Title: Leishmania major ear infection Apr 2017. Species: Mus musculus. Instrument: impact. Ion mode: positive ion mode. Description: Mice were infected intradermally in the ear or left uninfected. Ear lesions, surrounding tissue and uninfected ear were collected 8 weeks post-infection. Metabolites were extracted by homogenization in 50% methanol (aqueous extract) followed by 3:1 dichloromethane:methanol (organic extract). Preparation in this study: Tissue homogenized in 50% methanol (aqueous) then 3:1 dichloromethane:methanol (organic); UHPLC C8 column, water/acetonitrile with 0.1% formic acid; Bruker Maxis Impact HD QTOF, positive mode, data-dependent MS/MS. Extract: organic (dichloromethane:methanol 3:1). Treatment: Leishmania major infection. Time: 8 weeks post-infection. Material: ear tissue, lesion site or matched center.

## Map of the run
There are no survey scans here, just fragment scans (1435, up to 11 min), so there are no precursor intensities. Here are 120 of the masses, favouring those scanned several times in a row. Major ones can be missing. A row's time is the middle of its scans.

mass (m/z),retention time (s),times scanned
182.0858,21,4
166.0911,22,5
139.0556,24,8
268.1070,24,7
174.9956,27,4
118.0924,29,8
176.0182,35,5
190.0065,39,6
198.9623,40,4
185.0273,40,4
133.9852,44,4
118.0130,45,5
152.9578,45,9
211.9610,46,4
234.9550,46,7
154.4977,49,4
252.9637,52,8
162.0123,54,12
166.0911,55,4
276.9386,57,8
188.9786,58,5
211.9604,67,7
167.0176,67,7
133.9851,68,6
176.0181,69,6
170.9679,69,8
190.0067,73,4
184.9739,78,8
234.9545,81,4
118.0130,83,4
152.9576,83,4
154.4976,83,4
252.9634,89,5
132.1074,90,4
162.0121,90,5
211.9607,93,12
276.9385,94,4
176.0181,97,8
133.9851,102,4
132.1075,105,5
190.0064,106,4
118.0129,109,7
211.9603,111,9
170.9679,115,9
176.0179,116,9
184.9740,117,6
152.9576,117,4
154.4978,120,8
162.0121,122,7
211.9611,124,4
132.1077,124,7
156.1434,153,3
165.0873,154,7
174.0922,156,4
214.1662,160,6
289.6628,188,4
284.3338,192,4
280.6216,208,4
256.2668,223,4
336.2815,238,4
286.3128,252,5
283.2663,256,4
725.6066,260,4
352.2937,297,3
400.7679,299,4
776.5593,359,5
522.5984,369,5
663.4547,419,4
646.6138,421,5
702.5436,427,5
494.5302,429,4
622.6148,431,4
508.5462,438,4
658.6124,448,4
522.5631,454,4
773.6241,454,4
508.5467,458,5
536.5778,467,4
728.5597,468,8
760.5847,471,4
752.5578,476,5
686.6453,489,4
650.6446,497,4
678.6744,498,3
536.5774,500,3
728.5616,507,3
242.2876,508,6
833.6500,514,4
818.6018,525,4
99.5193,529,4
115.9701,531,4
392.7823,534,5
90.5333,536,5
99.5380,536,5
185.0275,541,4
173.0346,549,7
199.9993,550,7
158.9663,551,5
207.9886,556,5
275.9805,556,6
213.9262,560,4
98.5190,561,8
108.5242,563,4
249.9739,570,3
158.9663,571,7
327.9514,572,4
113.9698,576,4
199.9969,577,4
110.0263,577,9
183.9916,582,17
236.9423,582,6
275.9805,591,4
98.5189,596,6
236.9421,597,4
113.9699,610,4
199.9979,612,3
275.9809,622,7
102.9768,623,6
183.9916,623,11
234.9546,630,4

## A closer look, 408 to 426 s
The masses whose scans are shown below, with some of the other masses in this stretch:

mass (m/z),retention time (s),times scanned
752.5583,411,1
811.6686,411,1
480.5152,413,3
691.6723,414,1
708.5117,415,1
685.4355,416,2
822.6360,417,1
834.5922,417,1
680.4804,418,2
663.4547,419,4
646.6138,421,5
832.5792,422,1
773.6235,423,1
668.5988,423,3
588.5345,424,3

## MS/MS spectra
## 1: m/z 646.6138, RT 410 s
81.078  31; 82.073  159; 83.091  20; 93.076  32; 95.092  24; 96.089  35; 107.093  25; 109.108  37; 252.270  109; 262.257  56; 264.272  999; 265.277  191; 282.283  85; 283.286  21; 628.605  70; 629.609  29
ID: ceramide; Cer 18:1;O2/24:2; C42H79NO3; [M+H]+.
Peak formulas, by exact mass: 252.270 = C17H34N+ | 264.272 = C18H34N+ | 282.283 = C18H36NO+ | 628.605 = C42H78NO2+ loss of H2O

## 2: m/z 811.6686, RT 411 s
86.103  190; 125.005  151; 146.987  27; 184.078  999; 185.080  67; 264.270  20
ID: C47H92N2O6P+; most likely C47H91N2O6P as [M+H]+. No structure assigned. Likely class: Sphingolipids.
Peak formulas, by exact mass: 184.078 = C12H10NO+

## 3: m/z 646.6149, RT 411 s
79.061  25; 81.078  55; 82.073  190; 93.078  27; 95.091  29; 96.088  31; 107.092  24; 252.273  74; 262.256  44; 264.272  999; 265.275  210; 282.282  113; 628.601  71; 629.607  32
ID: Fragments are those of a ceramide. Mass fits Cer 18:1;O2/24:2, C42H79NO3, as [M+H]+.
Peak formulas, by exact mass: 262.256 = C18H32N+ | 264.272 = C18H34N+ | 282.282 = C18H36NO+ | 628.601 = C42H78NO2+ loss of H2O

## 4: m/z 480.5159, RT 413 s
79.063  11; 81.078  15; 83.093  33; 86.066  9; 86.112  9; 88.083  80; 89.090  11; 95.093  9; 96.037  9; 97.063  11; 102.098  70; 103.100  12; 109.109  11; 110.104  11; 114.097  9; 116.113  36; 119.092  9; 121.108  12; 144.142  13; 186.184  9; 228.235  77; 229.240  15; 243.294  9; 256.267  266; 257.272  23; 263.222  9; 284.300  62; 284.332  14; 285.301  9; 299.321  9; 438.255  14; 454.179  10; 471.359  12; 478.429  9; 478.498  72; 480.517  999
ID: C32H66NO+; most likely C32H65NO as [M+H]+. No structure assigned.

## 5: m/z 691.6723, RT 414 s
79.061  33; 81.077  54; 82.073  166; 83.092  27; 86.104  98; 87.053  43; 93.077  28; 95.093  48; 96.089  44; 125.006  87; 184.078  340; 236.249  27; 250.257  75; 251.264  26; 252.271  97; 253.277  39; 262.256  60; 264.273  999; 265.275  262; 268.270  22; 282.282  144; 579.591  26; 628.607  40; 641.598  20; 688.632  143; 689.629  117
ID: Best ion formula, uncertain: C44H87N2O3+. Some main peaks are unassigned, so the spectrum may be mixed.

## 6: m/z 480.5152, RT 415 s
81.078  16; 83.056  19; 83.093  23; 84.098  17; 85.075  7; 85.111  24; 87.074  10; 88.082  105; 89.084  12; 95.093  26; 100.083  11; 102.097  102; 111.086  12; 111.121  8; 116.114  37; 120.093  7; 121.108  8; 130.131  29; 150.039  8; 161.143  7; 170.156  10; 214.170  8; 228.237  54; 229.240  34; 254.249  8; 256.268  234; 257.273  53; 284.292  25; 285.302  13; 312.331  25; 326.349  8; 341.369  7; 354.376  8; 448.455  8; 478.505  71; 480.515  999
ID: Best ion formula, uncertain: C32H66NO+. This scan alone may not settle the call.

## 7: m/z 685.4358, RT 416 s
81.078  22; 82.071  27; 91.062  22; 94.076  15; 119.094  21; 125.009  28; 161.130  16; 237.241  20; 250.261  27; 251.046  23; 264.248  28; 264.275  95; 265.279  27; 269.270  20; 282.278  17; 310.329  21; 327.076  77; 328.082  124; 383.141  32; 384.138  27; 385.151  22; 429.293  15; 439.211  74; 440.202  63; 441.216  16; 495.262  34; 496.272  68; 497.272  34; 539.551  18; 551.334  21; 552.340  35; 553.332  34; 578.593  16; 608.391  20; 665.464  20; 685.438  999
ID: Ion formula C42H63NaO4P+; adduct and structure open. Another ion of the same compound would help confirm this.

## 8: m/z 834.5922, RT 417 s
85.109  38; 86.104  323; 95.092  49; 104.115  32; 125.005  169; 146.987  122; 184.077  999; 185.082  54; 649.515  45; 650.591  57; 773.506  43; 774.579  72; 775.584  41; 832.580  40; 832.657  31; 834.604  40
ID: A weak lead: PC 40:6, C48H84NO8P, [M+H]+. This scan alone may not settle the call.
Peak formulas, by exact mass: 184.077 = C12H10NO+ | 649.515 = C36H74O7P+ | 774.579 = C46H81NO6P+ loss of C2H4O2 | 834.604 = precursor

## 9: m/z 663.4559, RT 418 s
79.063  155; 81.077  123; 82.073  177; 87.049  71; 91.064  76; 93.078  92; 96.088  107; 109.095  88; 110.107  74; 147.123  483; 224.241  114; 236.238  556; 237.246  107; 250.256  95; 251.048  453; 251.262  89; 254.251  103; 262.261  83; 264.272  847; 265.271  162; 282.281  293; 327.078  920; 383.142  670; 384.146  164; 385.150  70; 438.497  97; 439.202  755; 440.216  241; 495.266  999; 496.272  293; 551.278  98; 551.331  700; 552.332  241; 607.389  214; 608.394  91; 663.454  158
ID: C42H64O4P+; most likely C42H63O4P as [M+H]+. No structure assigned. Likely class: Organic phosphoric acids and derivatives.
Chance of each structure for C42H63O4P [M+H]+: Tris(2,4-di-tert-butylphenyl)phosphate, CC(C)(C)c1ccc(OP(=O)(Oc2ccc(C(C)(C)C)cc2C(C)(C)C)Oc2ccc(C(C)(C)C)cc2C(C)(C)C)c(C(C)(C)C)c1: 0.22 | tris(2,6-ditert-butylphenyl) phosphate, CC(C)(C)c1cccc(C(C)(C)C)c1OP(=O)(Oc1c(C(C)(C)C)cccc1C(C)(C)C)Oc1c(C(C)(C)C)cccc1C(C)(C)C: 0.04 | other: 0.74
Peak formulas, by exact mass: 251.048 = C12H12O4P+ | 327.078 = C18H16O4P+ | 383.142 = C22H24O4P+ | 439.202 = C26H32O4P+ | 495.266 = C30H40O4P+ | 551.331 = C34H48O4P+ | 607.389 = C38H56O4P+ loss of C4H8 | 663.454 = precursor

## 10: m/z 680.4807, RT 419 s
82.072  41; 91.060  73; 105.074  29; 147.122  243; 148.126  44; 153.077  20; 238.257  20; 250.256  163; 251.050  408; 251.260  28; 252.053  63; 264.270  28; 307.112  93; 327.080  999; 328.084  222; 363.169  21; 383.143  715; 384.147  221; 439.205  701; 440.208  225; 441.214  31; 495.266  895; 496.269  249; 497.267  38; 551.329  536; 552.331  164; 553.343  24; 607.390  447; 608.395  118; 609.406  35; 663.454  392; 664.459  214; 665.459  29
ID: Comes out with scan 9, and together they fit one molecule, C42H63O4P, as [M+H]+ there and [M+NH4]+ here. [M+NH4]+ of C42H63O4P, probably Tris(2,4-di-tert-butylphenyl)phosphate, CC(C)(C)c1ccc(OP(=O)(Oc2ccc(C(C)(C)C)cc2C(C)(C)C)Oc2ccc(C(C)(C)C)cc2C(C)(C)C)c(C(C)(C)C)c1.
Chance of each structure for C42H63O4P [M+NH4]+: Tris(2,4-di-tert-butylphenyl)phosphate, CC(C)(C)c1ccc(OP(=O)(Oc2ccc(C(C)(C)C)cc2C(C)(C)C)Oc2ccc(C(C)(C)C)cc2C(C)(C)C)c(C(C)(C)C)c1: 0.70 | other: 0.30
Peak formulas, by exact mass: 250.256 = C17H32N+ | 383.143 = C22H24O4P+ | 439.205 = C26H32O4P+ | 495.266 = C30H40O4P+ | 551.329 = C34H48O4P+ | 607.390 = C38H56O4P+ loss of C4H11N | 663.454 = C42H64O4P+ loss of NH3

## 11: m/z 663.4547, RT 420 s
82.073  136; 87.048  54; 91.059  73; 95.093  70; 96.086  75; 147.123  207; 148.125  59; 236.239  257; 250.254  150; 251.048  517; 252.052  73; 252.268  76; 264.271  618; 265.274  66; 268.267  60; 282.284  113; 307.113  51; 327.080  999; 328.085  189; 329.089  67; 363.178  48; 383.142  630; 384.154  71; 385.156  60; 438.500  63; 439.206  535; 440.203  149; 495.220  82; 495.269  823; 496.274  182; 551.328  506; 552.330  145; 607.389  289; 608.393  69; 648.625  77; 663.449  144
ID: Appears at about the same time as scan 10, and the two masses fit one molecule, C42H63O4P, as [M+NH4]+ there and [M+H]+ here. So this ion is probably C42H64O4P+.
Chance of each structure for C42H63O4P [M+H]+: Tris(2,4-di-tert-butylphenyl)phosphate, CC(C)(C)c1ccc(OP(=O)(Oc2ccc(C(C)(C)C)cc2C(C)(C)C)Oc2ccc(C(C)(C)C)cc2C(C)(C)C)c(C(C)(C)C)c1: 0.22 | other: 0.78
Peak formulas, by exact mass: 251.048 = C12H12O4P+ | 363.178 = C27H23O+ | 383.142 = C22H24O4P+ | 385.156 = C22H26O4P+ | 439.206 = C26H32O4P+ | 495.269 = C30H40O4P+ | 551.328 = C34H48O4P+ | 607.389 = C38H56O4P+ loss of C4H8 | 663.449 = precursor

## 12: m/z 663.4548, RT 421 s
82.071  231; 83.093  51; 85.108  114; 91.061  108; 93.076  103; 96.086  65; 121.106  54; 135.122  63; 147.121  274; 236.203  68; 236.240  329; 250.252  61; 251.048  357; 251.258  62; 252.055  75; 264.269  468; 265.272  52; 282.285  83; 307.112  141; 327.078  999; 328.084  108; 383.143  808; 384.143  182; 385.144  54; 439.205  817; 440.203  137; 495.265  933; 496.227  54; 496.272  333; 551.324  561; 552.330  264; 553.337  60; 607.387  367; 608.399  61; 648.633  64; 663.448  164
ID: Comes out with scan 10, and the two masses fit one molecule, C42H63O4P, as [M+NH4]+ there and [M+H]+ here. So this ion is probably C42H64O4P+.
Chance of each structure for C42H63O4P [M+H]+: Tris(2,4-di-tert-butylphenyl)phosphate, CC(C)(C)c1ccc(OP(=O)(Oc2ccc(C(C)(C)C)cc2C(C)(C)C)Oc2ccc(C(C)(C)C)cc2C(C)(C)C)c(C(C)(C)C)c1: 0.32 | tris(2,6-ditert-butylphenyl) phosphate, CC(C)(C)c1cccc(C(C)(C)C)c1OP(=O)(Oc1c(C(C)(C)C)cccc1C(C)(C)C)Oc1c(C(C)(C)C)cccc1C(C)(C)C: 0.03 | tris(2,5-ditert-butylphenyl) phosphate, CC(C)(C)c1ccc(C(C)(C)C)c(OP(=O)(Oc2cc(C(C)(C)C)ccc2C(C)(C)C)Oc2cc(C(C)(C)C)ccc2C(C)(C)C)c1: 0.03 | other: 0.62
Peak formulas, by exact mass: 327.078 = C18H16O4P+ | 383.143 = C22H24O4P+ | 439.205 = C26H32O4P+ | 495.265 = C30H40O4P+

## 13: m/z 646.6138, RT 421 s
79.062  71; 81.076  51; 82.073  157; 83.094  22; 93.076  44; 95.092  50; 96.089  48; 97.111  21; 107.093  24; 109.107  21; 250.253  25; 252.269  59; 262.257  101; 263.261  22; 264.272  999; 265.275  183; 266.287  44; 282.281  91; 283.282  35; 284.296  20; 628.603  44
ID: Level 3: Cer 18:1;O2/24:2 | C42H79NO3 | [M+H]+. Double-bond positions are not determined.
Peak formulas, by exact mass: 252.269 = C17H34N+ | 264.272 = C18H34N+ | 266.287 = C18H36N+ | 282.281 = C18H36NO+ | 628.603 = C42H78NO2+ loss of H2O

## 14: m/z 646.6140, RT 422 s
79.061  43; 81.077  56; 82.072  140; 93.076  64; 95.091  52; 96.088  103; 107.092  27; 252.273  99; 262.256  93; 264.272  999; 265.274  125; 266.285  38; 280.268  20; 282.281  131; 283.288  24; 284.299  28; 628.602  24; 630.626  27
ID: [M+H]+ of Cer 18:1;O2/24:2, C42H79NO3 (rule-based lipid annotation). Double-bond positions are not determined.
Peak formulas, by exact mass: 262.256 = C18H32N+ | 264.272 = C18H34N+ | 282.281 = C18H36NO+

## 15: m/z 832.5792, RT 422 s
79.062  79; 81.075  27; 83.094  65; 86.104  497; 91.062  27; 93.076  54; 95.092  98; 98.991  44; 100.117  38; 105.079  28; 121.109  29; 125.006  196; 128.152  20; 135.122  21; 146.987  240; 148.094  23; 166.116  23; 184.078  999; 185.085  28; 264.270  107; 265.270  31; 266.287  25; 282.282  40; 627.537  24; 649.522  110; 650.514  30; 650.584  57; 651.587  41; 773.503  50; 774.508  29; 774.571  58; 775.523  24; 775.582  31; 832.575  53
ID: Best ion formula, uncertain: C48H83NO8P+.
Peak formulas, by exact mass: 184.078 = C12H10NO+ | 264.270 = C18H34N+

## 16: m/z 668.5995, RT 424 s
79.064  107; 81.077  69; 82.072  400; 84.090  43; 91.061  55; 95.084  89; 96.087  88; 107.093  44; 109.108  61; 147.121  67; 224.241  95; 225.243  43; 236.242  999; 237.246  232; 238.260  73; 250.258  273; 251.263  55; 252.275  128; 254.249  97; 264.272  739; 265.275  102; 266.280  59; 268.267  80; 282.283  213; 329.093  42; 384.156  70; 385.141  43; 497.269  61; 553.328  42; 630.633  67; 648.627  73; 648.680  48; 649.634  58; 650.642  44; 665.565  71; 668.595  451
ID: This mass peaks at the same time as that of scan 1, and the two masses fit one molecule, C42H79NO3, as [M+H]+ there and [M+Na]+ here. So this ion is probably C42H79NNaO3+.

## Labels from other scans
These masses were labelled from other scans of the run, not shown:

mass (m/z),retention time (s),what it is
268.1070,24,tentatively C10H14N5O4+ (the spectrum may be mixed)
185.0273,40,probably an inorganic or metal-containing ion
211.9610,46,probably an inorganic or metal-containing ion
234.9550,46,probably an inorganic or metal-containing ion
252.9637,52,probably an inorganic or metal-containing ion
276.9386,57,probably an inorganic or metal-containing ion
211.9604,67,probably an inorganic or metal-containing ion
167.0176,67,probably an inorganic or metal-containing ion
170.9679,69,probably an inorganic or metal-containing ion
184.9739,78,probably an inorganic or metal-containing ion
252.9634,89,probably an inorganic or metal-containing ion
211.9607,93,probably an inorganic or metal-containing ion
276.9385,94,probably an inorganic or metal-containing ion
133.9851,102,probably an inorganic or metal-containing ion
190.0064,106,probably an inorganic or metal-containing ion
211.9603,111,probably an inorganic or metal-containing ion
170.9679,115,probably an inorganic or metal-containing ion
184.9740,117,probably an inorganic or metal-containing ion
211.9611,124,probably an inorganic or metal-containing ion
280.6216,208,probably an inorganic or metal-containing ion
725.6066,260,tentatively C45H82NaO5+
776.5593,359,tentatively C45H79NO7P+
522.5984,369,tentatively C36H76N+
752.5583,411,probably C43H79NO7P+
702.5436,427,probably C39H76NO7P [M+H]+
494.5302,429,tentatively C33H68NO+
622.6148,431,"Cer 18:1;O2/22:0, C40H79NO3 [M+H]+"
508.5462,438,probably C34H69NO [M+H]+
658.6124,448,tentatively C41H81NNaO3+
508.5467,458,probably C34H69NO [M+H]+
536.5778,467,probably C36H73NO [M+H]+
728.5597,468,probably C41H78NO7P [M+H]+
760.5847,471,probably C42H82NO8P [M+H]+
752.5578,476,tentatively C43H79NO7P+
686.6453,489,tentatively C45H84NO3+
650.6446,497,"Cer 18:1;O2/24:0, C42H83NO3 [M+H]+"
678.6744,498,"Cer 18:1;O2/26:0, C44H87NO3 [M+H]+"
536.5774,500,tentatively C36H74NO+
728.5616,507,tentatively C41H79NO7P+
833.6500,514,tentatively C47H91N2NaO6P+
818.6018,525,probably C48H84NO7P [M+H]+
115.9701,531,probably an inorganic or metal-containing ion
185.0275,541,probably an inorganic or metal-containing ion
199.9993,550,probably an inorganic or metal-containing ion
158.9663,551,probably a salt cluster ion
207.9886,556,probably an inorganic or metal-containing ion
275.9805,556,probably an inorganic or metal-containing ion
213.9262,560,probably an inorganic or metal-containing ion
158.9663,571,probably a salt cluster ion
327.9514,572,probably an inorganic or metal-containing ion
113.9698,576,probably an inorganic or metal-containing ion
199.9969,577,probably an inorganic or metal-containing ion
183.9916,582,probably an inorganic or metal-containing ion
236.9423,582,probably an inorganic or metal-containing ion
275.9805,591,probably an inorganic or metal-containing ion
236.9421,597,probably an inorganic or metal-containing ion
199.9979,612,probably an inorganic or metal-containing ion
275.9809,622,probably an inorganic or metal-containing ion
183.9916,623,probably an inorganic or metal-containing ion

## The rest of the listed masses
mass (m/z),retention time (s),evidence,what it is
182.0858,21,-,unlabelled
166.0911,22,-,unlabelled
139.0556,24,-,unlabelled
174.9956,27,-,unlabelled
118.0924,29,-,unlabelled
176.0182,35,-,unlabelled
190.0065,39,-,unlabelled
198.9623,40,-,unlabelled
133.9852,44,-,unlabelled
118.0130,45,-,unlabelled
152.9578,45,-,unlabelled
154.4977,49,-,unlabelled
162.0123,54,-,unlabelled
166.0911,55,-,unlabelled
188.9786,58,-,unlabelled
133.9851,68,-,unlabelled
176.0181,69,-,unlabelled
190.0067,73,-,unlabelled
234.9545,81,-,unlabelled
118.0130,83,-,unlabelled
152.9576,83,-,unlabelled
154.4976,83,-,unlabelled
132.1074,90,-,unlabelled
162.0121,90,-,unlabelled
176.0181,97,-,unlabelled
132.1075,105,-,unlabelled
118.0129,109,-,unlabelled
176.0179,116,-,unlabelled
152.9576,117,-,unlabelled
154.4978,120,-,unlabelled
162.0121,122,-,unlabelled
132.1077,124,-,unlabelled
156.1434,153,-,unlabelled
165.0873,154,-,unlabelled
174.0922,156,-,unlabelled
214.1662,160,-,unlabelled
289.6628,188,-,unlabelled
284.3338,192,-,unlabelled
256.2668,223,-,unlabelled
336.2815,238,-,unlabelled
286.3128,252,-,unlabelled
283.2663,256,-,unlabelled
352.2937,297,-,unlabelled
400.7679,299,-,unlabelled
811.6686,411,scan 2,probably C47H91N2O6P [M+H]+
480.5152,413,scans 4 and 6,probably C32H65NO [M+H]+
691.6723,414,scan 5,tentatively C44H87N2O3+ (the spectrum may be mixed)
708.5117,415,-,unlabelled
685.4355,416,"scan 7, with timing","probably [M+Na]+ of the molecule that gives 680.4804 (likely Tris(2,4-di-tert-butylphenyl)phosphate), usually a lab contaminant"
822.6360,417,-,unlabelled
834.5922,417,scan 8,"tentatively PC 40:6, C48H84NO8P [M+H]+"
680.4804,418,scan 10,"likely Tris(2,4-di-tert-butylphenyl)phosphate, C42H63O4P [M+NH4]+, usually a lab contaminant"
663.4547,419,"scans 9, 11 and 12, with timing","probably [M+H]+ of the molecule that gives 680.4804 (likely Tris(2,4-di-tert-butylphenyl)phosphate), usually a lab contaminant"
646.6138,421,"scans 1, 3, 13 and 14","Cer 18:1;O2/24:2, C42H79NO3 [M+H]+"
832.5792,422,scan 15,tentatively C48H83NO8P+
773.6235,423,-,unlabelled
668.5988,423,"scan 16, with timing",probably [M+Na]+ of the molecule that gives 646.6138 (Cer 18:1;O2/24:2)
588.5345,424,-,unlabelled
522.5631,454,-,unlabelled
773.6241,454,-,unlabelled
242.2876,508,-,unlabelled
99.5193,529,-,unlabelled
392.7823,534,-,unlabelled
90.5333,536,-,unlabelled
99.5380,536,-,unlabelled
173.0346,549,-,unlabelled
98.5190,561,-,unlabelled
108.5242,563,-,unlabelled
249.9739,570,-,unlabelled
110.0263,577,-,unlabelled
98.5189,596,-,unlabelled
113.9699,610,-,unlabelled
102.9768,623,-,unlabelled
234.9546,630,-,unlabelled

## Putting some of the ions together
- At 418 s, 3 masses probably come from one molecule, likely Tris(2,4-di-tert-butylphenyl)phosphate (C42H63O4P), usually a lab contaminant: 680.4804 [M+NH4]+, 663.4547 [M+H]+ and 685.4355 [M+Na]+.
- At 421 s, 2 masses probably come from one molecule, Cer 18:1;O2/24:2 (C42H79NO3): 646.6138 [M+H]+ and 668.5988 [M+Na]+.